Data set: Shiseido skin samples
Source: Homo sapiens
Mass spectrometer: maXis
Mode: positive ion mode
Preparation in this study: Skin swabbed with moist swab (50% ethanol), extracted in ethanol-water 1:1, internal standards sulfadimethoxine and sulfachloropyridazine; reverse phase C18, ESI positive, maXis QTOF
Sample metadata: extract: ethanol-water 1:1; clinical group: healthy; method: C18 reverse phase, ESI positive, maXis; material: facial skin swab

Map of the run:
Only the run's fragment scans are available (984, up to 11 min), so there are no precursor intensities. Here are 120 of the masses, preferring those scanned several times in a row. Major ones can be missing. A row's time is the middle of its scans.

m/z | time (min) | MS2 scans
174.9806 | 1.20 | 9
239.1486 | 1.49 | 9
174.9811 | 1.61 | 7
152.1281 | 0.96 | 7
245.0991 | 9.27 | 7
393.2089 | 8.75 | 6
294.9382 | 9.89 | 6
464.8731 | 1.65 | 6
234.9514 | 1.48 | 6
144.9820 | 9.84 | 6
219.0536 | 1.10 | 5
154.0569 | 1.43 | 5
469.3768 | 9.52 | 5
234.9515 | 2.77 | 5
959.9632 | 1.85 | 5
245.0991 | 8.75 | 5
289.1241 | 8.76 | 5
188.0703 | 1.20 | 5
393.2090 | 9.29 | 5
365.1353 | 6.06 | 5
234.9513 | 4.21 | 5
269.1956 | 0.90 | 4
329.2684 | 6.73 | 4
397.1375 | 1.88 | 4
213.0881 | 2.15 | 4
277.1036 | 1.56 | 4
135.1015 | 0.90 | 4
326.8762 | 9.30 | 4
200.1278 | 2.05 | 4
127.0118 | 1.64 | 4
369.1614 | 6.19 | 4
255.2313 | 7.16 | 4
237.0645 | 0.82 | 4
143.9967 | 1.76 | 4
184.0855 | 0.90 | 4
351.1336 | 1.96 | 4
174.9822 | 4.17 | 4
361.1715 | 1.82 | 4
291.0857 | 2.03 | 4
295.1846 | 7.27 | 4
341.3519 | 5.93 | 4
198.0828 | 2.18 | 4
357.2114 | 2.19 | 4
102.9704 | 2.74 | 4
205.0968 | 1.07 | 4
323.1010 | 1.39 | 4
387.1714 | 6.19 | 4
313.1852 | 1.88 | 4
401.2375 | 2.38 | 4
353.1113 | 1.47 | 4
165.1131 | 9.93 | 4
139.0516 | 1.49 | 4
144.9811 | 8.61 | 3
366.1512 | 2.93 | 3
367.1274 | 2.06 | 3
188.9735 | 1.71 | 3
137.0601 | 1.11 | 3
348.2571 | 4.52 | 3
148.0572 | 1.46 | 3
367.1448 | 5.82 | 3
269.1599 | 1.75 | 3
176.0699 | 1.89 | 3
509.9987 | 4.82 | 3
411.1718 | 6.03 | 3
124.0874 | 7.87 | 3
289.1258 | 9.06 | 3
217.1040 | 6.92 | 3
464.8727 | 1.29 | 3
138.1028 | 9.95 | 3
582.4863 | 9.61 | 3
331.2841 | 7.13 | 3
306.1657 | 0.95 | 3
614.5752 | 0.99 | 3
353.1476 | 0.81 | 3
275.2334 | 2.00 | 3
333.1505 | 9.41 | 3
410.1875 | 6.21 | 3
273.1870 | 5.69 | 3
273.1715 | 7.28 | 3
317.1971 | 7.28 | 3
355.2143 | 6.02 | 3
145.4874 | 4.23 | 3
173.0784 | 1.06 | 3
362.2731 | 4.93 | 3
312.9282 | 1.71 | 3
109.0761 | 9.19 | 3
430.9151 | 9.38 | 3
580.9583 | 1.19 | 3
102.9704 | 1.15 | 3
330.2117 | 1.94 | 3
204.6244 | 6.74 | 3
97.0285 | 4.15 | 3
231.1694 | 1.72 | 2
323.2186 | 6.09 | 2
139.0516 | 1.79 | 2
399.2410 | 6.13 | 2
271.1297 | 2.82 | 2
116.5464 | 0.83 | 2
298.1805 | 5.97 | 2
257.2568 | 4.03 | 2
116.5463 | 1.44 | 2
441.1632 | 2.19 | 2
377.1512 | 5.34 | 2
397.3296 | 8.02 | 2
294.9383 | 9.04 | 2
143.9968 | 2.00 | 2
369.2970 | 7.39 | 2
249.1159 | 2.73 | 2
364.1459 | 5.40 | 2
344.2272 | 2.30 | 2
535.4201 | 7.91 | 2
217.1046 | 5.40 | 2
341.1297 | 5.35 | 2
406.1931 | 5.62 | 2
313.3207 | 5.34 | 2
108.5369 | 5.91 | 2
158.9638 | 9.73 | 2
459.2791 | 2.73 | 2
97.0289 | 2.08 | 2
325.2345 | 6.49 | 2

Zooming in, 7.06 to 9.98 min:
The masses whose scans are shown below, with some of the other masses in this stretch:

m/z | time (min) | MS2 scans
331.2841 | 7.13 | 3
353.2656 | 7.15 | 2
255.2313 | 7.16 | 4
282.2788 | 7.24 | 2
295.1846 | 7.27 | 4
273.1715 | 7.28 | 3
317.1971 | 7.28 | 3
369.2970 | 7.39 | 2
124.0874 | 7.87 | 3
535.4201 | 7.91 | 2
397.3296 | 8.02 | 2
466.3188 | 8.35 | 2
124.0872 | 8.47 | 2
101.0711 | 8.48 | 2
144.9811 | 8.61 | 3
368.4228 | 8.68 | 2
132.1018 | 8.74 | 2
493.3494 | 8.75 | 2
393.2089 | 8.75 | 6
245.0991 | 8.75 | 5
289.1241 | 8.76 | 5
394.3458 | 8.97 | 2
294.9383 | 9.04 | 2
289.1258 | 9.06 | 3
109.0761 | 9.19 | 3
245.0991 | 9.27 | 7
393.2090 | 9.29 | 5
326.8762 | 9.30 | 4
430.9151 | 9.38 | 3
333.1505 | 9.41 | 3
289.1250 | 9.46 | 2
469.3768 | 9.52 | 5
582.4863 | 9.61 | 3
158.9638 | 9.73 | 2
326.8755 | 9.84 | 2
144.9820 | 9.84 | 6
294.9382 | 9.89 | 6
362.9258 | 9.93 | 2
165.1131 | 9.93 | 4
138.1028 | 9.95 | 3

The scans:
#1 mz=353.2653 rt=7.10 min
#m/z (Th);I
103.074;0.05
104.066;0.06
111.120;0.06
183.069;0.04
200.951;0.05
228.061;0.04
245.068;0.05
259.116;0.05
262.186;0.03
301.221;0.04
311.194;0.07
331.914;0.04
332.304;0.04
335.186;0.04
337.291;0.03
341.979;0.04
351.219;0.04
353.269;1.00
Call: Composition C19H38NaO4+; not identified further. This ion alone may not settle the call.

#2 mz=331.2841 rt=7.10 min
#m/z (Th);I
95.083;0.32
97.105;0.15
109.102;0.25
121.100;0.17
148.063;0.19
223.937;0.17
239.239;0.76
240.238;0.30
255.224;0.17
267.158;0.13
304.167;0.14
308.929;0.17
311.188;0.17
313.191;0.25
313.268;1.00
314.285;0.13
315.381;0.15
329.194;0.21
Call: Ion C19H39O4+, likely [M+H]+ of C19H38O4; structure open. Much of the strong signal is not assigned to this ion.

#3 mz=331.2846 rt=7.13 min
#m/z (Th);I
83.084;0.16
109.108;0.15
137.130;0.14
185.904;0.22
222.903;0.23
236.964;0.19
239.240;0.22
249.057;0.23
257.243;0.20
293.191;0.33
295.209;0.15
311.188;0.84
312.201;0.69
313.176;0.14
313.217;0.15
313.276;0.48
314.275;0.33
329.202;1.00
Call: Ion formula probably C19H39O4+. Much of the strong signal is not assigned to this ion.

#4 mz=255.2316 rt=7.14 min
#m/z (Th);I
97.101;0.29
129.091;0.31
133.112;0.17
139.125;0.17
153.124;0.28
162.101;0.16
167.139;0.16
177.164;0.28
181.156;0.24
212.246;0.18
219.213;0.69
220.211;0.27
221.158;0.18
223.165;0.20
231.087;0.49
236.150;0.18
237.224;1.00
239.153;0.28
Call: Peaks explained: 237.224 C16H29O+, 219.213 C16H27+, 177.164 C13H21+, 129.091 C7H13O2+, 97.101 C7H13+. Composition C16H31O2+; not identified further. Much of the strong signal is not assigned to this ion.

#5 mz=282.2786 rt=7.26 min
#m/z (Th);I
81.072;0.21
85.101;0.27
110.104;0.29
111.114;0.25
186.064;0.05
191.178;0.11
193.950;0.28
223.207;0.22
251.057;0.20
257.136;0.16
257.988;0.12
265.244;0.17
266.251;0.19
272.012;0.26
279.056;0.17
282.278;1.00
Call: Composition C18H36NO+; not identified further. This scan alone may not settle the call.

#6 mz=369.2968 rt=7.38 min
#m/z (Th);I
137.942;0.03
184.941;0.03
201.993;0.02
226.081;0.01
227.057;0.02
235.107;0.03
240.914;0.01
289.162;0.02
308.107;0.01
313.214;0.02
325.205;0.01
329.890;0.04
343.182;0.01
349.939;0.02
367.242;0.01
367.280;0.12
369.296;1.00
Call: Ion formula probably C22H41O4+. This scan alone may not settle the call.

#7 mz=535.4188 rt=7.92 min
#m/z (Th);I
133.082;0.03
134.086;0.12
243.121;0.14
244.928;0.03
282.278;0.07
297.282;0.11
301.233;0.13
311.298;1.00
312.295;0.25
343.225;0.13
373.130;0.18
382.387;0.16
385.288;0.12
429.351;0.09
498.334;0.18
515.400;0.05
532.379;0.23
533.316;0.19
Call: Composition C29H59O8+; not identified further. This scan alone may not settle the call.

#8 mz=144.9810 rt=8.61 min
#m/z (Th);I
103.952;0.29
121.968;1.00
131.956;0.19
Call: Reads as iron adduct ion (FeC3H7NO2+). This scan alone may not settle the call.

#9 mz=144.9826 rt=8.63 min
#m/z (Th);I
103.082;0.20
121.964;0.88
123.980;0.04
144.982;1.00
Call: Composition C5H2N2NaS+; not identified further. This scan alone may not settle the call. Much of the strong signal is not assigned to this ion.

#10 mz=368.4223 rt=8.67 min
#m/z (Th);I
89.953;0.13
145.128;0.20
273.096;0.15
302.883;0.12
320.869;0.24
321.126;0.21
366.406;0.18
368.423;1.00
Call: Ion formula probably C25H54N+. This scan alone may not settle the call.

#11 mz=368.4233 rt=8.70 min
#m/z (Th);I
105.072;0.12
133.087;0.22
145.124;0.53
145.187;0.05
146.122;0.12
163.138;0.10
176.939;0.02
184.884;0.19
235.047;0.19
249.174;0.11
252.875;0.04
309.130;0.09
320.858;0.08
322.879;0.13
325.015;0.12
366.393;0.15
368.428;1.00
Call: Ion formula probably C25H54N+. This scan alone may not settle the call. Much of the strong signal is not assigned to this ion.

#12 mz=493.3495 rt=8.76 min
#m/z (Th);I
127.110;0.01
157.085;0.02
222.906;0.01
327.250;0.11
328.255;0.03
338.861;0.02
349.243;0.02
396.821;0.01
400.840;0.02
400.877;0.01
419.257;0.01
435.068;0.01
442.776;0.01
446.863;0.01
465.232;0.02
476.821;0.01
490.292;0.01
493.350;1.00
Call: Ion formula probably C27H50NaO6+.

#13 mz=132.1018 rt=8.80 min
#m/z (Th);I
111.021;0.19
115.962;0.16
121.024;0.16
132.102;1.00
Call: Composition C6H14NO2+; not identified further.

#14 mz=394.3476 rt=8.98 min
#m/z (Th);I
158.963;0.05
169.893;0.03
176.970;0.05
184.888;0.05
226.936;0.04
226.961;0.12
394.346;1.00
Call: Ion formula probably C28H44N+. This scan alone may not settle the call.

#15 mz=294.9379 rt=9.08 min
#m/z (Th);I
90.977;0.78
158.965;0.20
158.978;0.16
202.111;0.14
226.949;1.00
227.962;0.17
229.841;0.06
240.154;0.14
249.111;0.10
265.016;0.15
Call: Reads as salt cluster ion.

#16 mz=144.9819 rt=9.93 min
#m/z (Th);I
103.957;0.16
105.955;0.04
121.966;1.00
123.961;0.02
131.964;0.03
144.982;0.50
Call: Reads as inorganic or metal-containing ion.

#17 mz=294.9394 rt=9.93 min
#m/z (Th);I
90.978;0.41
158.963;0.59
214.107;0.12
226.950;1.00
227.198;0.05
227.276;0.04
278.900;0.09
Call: Reads as salt cluster ion.

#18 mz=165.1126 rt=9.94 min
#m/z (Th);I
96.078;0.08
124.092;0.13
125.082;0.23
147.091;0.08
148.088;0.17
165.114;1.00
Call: Ion formula probably C8H13N4+.
Ranked candidates for C8H12N4 [M+H]+: N'-(1-cyclopropylpyrazol-3-yl)ethanimidamide, CC(N)=Nc1ccn(C2CC2)n1: 0.14; something else: 0.86

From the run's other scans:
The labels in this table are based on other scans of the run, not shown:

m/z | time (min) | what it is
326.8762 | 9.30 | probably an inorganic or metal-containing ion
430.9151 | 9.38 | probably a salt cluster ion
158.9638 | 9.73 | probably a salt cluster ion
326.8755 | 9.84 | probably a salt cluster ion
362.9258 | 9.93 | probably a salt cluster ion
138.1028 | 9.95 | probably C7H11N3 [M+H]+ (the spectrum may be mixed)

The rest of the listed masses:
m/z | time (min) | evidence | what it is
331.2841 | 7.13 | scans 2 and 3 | probably C19H38O4 [M+H]+ (the spectrum may be mixed)
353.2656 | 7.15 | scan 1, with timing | probably [M+Na]+ of the molecule that gives 331.2841 (C19H38O4)
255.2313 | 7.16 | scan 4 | probably C16H31O2+ (the spectrum may be mixed)
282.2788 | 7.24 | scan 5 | probably C18H36NO+
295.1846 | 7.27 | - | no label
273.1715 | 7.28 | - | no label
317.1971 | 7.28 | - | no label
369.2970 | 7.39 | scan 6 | tentatively C22H41O4+
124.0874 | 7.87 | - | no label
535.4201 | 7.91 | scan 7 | probably C29H59O8+
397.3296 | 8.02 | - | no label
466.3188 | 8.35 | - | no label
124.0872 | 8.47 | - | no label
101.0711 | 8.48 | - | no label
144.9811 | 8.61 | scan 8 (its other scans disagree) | probably an iron adduct ion
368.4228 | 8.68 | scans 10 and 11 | tentatively C25H54N+
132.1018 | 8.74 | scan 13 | probably C6H14NO2+
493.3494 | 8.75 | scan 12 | tentatively C27H50NaO6+
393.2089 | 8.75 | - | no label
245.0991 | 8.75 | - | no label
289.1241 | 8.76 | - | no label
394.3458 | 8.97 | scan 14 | tentatively C28H44N+
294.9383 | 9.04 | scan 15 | probably a salt cluster ion
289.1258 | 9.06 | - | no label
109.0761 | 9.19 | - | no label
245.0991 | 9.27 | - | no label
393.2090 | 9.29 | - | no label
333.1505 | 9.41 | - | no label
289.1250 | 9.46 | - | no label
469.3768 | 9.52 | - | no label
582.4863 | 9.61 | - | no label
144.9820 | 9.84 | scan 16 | probably an inorganic or metal-containing ion
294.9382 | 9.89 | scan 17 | probably a salt cluster ion
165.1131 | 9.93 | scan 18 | tentatively C8H13N4+

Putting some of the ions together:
- At 7.13 min, 2 masses probably come from one molecule, C19H38O4: 331.2841 [M+H]+ and 353.2656 [M+Na]+.